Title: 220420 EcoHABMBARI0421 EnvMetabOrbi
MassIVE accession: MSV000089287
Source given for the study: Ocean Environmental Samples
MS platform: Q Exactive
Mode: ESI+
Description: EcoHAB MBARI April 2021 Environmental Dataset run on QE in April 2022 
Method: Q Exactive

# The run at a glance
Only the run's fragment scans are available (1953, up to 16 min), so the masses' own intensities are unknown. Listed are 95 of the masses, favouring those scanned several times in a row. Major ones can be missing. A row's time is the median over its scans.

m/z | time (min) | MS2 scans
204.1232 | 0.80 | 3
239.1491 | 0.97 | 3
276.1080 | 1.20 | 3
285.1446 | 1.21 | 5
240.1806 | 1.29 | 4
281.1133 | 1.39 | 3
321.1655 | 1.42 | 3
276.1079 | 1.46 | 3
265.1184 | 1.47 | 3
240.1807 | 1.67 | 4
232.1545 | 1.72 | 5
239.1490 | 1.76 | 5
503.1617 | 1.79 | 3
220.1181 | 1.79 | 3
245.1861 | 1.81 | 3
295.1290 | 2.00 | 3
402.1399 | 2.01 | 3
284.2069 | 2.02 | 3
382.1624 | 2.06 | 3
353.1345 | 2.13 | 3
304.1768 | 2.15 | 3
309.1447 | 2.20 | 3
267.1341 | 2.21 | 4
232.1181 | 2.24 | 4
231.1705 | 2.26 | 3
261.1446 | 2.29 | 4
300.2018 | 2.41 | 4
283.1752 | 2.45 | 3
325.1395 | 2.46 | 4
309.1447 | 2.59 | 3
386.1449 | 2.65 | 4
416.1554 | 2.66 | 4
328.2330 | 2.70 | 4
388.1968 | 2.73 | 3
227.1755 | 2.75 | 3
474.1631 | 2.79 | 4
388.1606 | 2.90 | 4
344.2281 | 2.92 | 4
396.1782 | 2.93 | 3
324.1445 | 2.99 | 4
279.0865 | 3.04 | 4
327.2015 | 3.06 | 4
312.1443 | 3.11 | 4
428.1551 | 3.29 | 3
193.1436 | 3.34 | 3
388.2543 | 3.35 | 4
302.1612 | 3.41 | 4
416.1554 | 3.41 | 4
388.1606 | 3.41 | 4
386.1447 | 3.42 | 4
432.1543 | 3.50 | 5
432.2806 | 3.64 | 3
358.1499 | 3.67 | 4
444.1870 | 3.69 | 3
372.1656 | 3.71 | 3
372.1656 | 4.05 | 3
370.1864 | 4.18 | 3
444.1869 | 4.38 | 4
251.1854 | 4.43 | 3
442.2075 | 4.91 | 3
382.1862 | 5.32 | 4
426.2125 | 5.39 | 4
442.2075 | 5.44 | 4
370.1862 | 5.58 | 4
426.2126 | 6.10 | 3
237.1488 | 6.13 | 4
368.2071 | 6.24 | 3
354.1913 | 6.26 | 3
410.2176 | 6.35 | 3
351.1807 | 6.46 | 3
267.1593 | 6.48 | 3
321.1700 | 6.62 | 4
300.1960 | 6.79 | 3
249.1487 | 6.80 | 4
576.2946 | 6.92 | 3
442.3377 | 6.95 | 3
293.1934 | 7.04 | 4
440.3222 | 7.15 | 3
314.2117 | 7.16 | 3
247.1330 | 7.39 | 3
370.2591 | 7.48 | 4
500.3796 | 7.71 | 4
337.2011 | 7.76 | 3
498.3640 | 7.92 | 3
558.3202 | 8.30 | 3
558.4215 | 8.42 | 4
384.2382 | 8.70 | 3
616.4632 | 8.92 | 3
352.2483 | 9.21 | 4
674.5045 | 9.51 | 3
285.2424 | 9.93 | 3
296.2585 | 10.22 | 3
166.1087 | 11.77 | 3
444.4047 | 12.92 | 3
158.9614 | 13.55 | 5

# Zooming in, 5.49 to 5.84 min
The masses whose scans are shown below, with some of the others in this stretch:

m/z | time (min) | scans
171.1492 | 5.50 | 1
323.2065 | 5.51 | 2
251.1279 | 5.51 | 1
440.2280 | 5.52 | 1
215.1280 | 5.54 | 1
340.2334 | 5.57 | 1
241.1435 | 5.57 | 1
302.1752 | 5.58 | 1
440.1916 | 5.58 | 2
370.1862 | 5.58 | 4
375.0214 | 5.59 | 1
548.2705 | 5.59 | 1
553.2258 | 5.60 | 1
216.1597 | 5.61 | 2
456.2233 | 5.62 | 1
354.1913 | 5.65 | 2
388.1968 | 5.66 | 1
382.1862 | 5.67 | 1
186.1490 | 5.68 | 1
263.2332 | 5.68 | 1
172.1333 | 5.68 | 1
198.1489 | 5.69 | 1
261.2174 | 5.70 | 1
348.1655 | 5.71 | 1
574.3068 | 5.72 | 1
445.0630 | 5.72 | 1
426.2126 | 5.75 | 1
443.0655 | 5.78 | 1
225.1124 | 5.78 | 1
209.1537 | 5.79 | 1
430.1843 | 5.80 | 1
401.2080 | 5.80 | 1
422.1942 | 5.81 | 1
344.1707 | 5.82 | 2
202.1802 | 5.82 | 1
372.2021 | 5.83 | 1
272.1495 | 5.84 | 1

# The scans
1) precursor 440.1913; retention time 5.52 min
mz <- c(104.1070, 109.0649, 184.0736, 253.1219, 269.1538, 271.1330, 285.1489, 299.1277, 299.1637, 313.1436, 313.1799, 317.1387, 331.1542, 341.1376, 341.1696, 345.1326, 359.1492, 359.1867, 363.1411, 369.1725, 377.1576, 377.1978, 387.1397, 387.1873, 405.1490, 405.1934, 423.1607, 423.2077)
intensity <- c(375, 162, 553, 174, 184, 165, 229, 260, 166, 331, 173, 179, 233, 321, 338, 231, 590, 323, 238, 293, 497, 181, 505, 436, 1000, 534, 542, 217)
Small ions: 109.0649 C7H9O+, 104.1070 C5H14NO+.

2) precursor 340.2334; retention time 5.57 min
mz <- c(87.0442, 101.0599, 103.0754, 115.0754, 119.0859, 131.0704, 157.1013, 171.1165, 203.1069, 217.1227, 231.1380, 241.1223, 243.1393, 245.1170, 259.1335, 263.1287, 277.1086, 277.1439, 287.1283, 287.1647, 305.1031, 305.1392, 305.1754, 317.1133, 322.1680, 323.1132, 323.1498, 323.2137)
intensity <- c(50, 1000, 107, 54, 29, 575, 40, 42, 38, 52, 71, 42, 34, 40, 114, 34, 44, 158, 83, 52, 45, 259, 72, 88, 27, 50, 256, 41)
Likely formula C15H30O7 ([M+NH4]+, ion C15H34NO7+).
Peaks:
87.0442 = C4H7O2+
101.0599 = C5H9O2+
103.0754 = C5H11O2+
115.0754 = C6H11O2+
131.0704 = C6H11O3+
157.1013 = C12H13+
171.1165 = C13H15+

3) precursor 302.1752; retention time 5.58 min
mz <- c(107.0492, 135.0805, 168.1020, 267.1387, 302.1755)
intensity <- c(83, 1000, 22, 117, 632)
The ion is C18H24NO3+. Likely class: Benzene and substituted derivatives.
Peaks:
107.0492 = C7H7O+ loss of C11H17NO2
135.0805 = C9H11O+ loss of C9H13NO2
267.1387 = C18H19O2+ loss of H2O + NH3
302.1755 = C18H24NO3+ (precursor)

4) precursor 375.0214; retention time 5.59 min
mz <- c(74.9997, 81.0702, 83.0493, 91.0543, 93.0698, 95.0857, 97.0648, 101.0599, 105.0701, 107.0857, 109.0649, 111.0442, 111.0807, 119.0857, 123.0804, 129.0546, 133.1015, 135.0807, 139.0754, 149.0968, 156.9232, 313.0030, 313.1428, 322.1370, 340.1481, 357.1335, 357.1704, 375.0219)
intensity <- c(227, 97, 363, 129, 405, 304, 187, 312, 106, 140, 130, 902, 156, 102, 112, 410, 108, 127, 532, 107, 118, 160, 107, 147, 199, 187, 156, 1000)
Candidate ion formulas, none certain: C15H11N4O4S2+ 0.17. Small ions: 139.0754 C8H11O2+, 135.0807 C9H11O+, 133.1015 C10H13+, 129.0546 C6H9O3+, 123.0804 C8H11O+, 119.0857 C9H11+, 111.0807 C7H11O+, 111.0442 C6H7O2+, 109.0649 C7H9O+, 107.0857 C8H11+, 105.0701 C8H9+, 101.0599 C5H9O2+, 97.0648 C6H9O+, 95.0857 C7H11+, 93.0698 C7H9+, 91.0543 C7H7+, 83.0493 C5H7O+, 81.0702 C6H9+.

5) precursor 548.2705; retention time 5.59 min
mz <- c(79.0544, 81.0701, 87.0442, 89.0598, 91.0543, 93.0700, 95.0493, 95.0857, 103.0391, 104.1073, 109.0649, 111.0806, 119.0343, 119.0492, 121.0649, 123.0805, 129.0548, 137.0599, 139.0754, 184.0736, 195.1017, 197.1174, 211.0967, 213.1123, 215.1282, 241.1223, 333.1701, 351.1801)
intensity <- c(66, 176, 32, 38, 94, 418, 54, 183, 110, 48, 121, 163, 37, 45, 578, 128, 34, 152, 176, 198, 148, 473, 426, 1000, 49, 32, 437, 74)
Likely formula C25H38O12 ([M+NH4]+, ion C25H42NO12+).
Peaks:
79.0544 = C6H7+
81.0701 = C6H9+
91.0543 = C7H7+
93.0700 = C7H9+
95.0493 = C6H7O+
95.0857 = C7H11+
103.0391 = C4H7O3+
109.0649 = C7H9O+
111.0806 = C7H11O+
119.0492 = C8H7O+
121.0649 = C8H9O+
123.0805 = C8H11O+
137.0599 = C8H9O2+
139.0754 = C8H11O2+
195.1017 = C11H15O3+
197.1174 = C11H17O3+
211.0967 = C11H15O4+
213.1123 = C11H17O4+
215.1282 = C11H19O4+
351.1801 = C19H27O6+ loss of C6H15NO6

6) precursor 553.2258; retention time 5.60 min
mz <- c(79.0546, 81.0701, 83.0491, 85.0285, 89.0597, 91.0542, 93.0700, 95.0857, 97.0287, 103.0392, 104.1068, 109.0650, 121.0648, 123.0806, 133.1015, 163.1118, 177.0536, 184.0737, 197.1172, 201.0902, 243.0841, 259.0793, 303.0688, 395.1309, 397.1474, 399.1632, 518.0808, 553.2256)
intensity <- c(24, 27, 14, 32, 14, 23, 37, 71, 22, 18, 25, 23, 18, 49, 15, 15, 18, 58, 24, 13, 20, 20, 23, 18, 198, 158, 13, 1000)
Elutes with scan 5, and together they fit one molecule, C25H38O12, as [M+NH4]+ there and [M+Na]+ here. So this ion is probably C25H38NaO12+.
Peaks:
79.0546 = C6H7+
81.0701 = C6H9+
83.0491 = C5H7O+
85.0285 = C4H5O2+
89.0597 = C4H9O2+
91.0542 = C7H7+
93.0700 = C7H9+
95.0857 = C7H11+
97.0287 = C5H5O2+
103.0392 = C4H7O3+
109.0650 = C7H9O+
121.0648 = C8H9O+
123.0806 = C8H11O+
133.1015 = C10H13+
163.1118 = C11H15O+
197.1172 = C11H17O3+
201.0902 = C13H13O2+
243.0841 = C9H16NaO6+
259.0793 = C9H16NaO7+
303.0688 = C10H16NaO9+
395.1309 = C17H24NaO9+ loss of C8H14O3
397.1474 = C17H26NaO9+ loss of C8H12O3
399.1632 = C17H28NaO9+ loss of C8H10O3
553.2256 = C25H38NaO12+ (precursor)

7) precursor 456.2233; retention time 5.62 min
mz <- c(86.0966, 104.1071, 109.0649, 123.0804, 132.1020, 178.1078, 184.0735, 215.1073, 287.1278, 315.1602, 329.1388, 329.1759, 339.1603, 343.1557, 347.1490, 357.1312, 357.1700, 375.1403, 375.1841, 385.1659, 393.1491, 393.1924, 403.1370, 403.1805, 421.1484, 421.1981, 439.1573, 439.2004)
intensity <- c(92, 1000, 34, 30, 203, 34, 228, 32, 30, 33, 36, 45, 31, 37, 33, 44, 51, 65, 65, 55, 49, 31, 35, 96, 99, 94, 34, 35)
The ion is C22H34NO9+.
Peaks:
329.1759 = C20H25O4+
357.1700 = C21H25O5+
385.1659 = C22H25O6+

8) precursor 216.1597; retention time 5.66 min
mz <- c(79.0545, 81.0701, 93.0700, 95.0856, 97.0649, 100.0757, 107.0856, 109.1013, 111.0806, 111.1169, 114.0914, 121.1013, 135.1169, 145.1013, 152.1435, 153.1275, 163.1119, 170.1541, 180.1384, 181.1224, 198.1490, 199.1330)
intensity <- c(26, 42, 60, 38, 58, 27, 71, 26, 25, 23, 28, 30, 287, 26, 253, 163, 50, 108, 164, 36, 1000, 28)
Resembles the [M+H]+ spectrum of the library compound (CCCC(C)CC(CN)CC(=O)O, m/z 188.1645); the precursor differs by +CO. So [M+H]+ of C11H21NO3. The formula is firmer than the structure.
Peaks:
79.0545 = C6H7+
81.0701 = C6H9+ loss of C5H13NO3
93.0700 = C7H9+
95.0856 = C7H11+ loss of C4H11NO3
97.0649 = C6H9O+ loss of C5H13NO2
100.0757 = C5H10NO+ loss of C6H12O2
107.0856 = C8H11+
109.1013 = C8H13+ loss of C3H9NO3
111.0806 = C7H11O+ loss of C4H11NO2
111.1169 = C8H15+ loss of C3H7NO3
135.1169 = C10H15+
152.1435 = C10H18N+ loss of CH2O2 + H2O
153.1275 = C10H17O+ loss of CH5NO2
163.1119 = C11H15O+ loss of 2 H2O + NH3
170.1541 = C10H20NO+ loss of CH2O2
180.1384 = C11H18NO+ loss of 2 H2O
181.1224 = C11H17O2+ loss of H2O + NH3
198.1490 = C11H20NO2+ loss of H2O
199.1330 = C11H19O3+ loss of NH3

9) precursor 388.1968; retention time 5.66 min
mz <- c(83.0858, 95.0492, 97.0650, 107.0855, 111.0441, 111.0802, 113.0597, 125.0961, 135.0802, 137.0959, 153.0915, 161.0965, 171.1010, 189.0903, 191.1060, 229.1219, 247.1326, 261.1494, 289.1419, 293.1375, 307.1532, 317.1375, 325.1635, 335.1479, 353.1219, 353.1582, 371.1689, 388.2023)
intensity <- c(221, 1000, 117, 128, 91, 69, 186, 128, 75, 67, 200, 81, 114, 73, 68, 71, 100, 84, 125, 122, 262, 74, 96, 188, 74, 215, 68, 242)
Likely formula C18H26O8 ([M+NH4]+, ion C18H30NO8+).
Peaks:
83.0858 = C6H11+
95.0492 = C6H7O+
97.0650 = C6H9O+
107.0855 = C8H11+
111.0441 = C6H7O2+
111.0802 = C7H11O+
113.0597 = C6H9O2+
125.0961 = C8H13O+
135.0802 = C9H11O+
137.0959 = C9H13O+
153.0915 = C9H13O2+
161.0965 = C11H13O+
171.1010 = C9H15O3+
189.0903 = C12H13O2+
191.1060 = C12H15O2+ loss of C6H15NO6
229.1219 = C15H17O2+
247.1326 = C15H19O3+
261.1494 = C16H21O3+

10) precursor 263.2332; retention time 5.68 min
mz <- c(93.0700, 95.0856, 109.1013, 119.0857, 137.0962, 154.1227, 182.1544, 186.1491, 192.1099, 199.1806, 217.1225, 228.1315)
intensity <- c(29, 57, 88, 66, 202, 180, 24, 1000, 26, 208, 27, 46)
Candidate ion formulas, none certain: C13H31N2O3+ 0.24.

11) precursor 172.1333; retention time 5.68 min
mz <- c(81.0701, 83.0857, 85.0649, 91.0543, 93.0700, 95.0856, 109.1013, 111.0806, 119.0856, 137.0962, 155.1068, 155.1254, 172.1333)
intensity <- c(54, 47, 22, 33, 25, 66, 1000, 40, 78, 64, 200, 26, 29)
Likely formula C9H14O2 ([M+NH4]+, ion C9H18NO2+).
Peaks:
81.0701 = C6H9+ loss of C3H9NO2
83.0857 = C6H11+ loss of C3H7NO2
95.0856 = C7H11+ loss of C2H7NO2
109.1013 = C8H13+ loss of CH5NO2
111.0806 = C7H11O+ loss of C2H7NO
119.0856 = C9H11+ loss of 2 H2O + NH3
137.0962 = C9H13O+ loss of H2O + NH3
155.1068 = C9H15O2+ loss of NH3
172.1333 = C9H18NO2+ (precursor)

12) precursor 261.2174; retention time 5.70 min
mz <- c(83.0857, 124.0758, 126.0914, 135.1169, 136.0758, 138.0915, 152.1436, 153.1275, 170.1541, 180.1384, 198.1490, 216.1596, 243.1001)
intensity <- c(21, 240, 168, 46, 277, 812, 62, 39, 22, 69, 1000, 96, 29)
Candidate ion formulas, none certain: C13H29N2O3+ 0.59. Under C13H29N2O3+: assigned product ions: 216.1596 C11H22NO3+, 198.1490 C11H20NO2+, 180.1384 C11H18NO+, 152.1436 C10H18N+, 138.0915 C8H12NO+, 136.0758 C8H10NO+, 135.1169 C10H15+, 126.0914 C7H12NO+, 124.0758 C7H10NO+.

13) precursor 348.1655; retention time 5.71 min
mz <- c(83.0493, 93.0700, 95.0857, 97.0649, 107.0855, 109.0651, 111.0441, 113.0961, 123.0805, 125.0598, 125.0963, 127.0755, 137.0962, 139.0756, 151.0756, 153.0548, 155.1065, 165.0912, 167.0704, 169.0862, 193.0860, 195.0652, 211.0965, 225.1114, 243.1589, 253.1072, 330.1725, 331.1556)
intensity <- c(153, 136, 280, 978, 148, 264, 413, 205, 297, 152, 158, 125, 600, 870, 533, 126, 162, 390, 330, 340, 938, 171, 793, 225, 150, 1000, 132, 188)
Likely formula C15H22O8 ([M+NH4]+, ion C15H26NO8+).
Peaks:
83.0493 = C5H7O+
93.0700 = C7H9+
95.0857 = C7H11+
97.0649 = C6H9O+
107.0855 = C8H11+
109.0651 = C7H9O+
111.0441 = C6H7O2+
113.0961 = C7H13O+
123.0805 = C8H11O+
125.0598 = C7H9O2+
125.0963 = C8H13O+
127.0755 = C7H11O2+
137.0962 = C9H13O+
139.0756 = C8H11O2+
151.0756 = C9H11O2+ loss of C6H15NO6
153.0548 = C8H9O3+ loss of C7H17NO5
155.1065 = C9H15O2+ loss of C6H11NO6
165.0912 = C10H13O2+ loss of C5H13NO6
167.0704 = C9H11O3+ loss of C6H15NO5
169.0862 = C9H13O3+ loss of C6H13NO5
211.0965 = C11H15O4+ loss of C4H11NO4
225.1114 = C12H17O4+ loss of C3H9NO4
243.1589 = C13H23O4+ loss of C2H3NO4
253.1072 = C13H17O5+

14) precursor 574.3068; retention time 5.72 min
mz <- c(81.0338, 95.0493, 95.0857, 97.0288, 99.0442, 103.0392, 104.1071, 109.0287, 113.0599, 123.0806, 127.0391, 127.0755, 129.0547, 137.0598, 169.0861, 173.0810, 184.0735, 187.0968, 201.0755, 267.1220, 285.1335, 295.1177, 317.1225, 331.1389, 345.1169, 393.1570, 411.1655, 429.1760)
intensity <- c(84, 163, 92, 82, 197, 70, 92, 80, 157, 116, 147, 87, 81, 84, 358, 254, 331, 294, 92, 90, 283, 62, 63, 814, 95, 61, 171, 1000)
Small ions: 173.0810 C8H13O4+, 169.0861 C9H13O3+, 137.0598 C8H9O2+, 129.0547 C6H9O3+, 127.0755 C7H11O2+, 127.0391 C6H7O3+, 123.0806 C8H11O+, 113.0599 C6H9O2+, 109.0287 C6H5O2+, 104.1071 C5H14NO+, 103.0392 C4H7O3+, 99.0442 C5H7O2+, 97.0288 C5H5O2+, 95.0857 C7H11+, 95.0493 C6H7O+, 81.0338 C5H5O+.

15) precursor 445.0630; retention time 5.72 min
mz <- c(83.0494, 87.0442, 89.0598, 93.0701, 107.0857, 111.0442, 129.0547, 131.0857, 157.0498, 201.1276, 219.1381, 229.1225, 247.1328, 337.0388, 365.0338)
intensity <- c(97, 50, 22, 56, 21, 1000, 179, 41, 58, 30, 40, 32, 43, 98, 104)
Small ions: 157.0498 C7H9O4+, 129.0547 C6H9O3+, 111.0442 C6H7O2+, 93.0701 C7H9+, 83.0494 C5H7O+.

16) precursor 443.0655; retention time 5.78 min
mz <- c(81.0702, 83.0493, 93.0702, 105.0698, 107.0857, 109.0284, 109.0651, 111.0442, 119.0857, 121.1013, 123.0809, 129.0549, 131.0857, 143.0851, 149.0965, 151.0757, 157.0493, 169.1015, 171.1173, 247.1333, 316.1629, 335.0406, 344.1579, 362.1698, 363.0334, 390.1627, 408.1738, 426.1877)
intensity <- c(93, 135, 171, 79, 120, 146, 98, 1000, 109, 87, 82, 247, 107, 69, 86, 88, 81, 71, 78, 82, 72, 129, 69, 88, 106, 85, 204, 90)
Candidate ion formulas, none certain: C18H19O11S+ 0.15; C19H15N4O7S+ 0.08. Small ions: 171.1173 C13H15+, 169.1015 C13H13+, 151.0757 C9H11O2+, 149.0965 C10H13O+, 131.0857 C10H11+, 129.0549 C6H9O3+, 123.0809 C8H11O+, 121.1013 C9H13+, 119.0857 C9H11+, 111.0442 C6H7O2+, 109.0651 C7H9O+, 109.0284 C6H5O2+, 107.0857 C8H11+, 105.0698 C8H9+, 93.0702 C7H9+, 83.0493 C5H7O+, 81.0702 C6H9+.

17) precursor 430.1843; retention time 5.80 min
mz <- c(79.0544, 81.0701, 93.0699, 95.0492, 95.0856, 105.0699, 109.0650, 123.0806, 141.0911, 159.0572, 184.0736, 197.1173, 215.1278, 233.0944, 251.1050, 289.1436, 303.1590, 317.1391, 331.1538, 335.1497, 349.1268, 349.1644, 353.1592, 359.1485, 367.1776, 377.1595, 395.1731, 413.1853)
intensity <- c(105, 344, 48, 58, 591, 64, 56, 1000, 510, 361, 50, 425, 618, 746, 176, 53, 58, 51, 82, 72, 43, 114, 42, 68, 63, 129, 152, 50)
Best ion formula, uncertain: C21H29NNaO7+. This ion alone may not settle the call.
Peaks:
79.0544 = C6H7+
81.0701 = C6H9+
93.0699 = C7H9+
95.0492 = C6H7O+
95.0856 = C7H11+
105.0699 = C8H9+
109.0650 = C7H9O+
123.0806 = C8H11O+
141.0911 = C8H13O2+
197.1173 = C11H17O3+
215.1278 = C11H19O4+
233.0944 = C15H14NaO+ loss of C6H15NO6
251.1050 = C15H16NaO2+ loss of C6H13NO5
289.1436 = C17H21O4+ loss of C4H8NNaO3
303.1590 = C18H23O4+ loss of C3H6NNaO3
317.1391 = C18H21O5+ loss of C3H8NNaO2
331.1538 = C19H23O5+ loss of C2H6NNaO2
335.1497 = C18H23O6+ loss of C3H6NNaO
349.1268 = C16H22NaO7+ loss of C5H7N
349.1644 = C19H25O6+ loss of C2H4NNaO
353.1592 = C18H25O7+ loss of C3H4NNa
359.1485 = C20H23O6+
377.1595 = C20H25O7+ loss of CH4NNa

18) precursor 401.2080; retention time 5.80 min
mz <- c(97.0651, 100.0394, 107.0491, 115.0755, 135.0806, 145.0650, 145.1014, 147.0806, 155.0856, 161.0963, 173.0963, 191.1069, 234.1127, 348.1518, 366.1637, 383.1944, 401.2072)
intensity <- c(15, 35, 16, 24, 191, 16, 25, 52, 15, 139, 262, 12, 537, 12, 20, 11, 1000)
Likely formula C22H28N2O5 ([M+H]+, ion C22H29N2O5+).
Possible structures for C22H28N2O5 [M+H]+ (probability):
CC(Cc1ccc(OCC2CNC(=O)O2)cc1)NCC(O)COc1ccccc1 (in silico) (20%)
something else (80%)
Peaks:
100.0394 = C4H6NO2+
115.0755 = C6H11O2+
135.0806 = C9H11O+
145.1014 = C11H13+
147.0806 = C10H11O+
161.0963 = C11H13O+
173.0963 = C12H13O+
234.1127 = C13H16NO3+ loss of C9H13NO2
401.2072 = C22H29N2O5+ (precursor)

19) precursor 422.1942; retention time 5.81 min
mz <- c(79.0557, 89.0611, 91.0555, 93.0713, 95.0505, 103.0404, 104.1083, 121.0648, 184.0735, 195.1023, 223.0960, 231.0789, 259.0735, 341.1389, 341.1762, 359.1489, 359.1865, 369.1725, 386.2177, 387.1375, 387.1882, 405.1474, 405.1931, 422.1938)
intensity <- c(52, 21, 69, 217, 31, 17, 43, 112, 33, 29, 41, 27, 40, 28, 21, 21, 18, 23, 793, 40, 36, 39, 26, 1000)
Mass differences fit HCl to 386.2177. Small ions: 121.0648 C8H9O+.

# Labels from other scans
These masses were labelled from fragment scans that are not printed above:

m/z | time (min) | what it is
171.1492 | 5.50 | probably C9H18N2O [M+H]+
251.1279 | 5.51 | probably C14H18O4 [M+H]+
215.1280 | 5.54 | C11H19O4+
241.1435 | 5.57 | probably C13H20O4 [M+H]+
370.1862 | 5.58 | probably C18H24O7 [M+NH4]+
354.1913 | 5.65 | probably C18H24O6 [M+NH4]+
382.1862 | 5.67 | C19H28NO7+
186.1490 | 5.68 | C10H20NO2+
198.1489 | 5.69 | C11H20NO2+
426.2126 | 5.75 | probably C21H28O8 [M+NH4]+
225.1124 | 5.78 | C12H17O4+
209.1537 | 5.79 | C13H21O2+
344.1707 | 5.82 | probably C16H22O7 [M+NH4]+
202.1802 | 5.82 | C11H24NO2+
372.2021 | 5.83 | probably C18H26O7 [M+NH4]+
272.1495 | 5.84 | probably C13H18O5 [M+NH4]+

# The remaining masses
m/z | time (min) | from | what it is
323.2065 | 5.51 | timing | probably [M+H]+ of the molecule that gives 340.2334 (C15H30O7)
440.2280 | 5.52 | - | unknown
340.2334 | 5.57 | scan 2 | probably C15H30O7 [M+NH4]+
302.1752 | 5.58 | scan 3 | C18H24NO3+
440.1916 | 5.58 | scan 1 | unknown
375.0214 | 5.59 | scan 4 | unknown
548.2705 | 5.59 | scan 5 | probably C25H38O12 [M+NH4]+
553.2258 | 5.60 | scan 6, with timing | probably [M+Na]+ of the molecule that gives 548.2705 (C25H38O12)
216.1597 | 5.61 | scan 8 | probably C11H21NO3 [M+H]+
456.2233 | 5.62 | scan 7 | C22H34NO9+
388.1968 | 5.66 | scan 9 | probably C18H26O8 [M+NH4]+
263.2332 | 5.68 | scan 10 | unknown
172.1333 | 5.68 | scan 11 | probably C9H14O2 [M+NH4]+
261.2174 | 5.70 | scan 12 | unknown
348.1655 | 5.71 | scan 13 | probably C15H22O8 [M+NH4]+
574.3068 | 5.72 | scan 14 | unknown
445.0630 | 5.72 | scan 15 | unknown
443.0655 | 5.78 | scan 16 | unknown
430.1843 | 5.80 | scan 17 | tentatively C21H29NNaO7+
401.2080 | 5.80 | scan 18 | probably C22H28N2O5 [M+H]+
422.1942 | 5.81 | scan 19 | unknown

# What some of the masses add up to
- At 5.57 min, 2 masses probably come from one molecule, C15H30O7: 340.2334 [M+NH4]+ and 323.2065 [M+H]+.
- At 5.59 min, 2 masses probably come from one molecule, C25H38O12: 548.2705 [M+NH4]+ and 553.2258 [M+Na]+.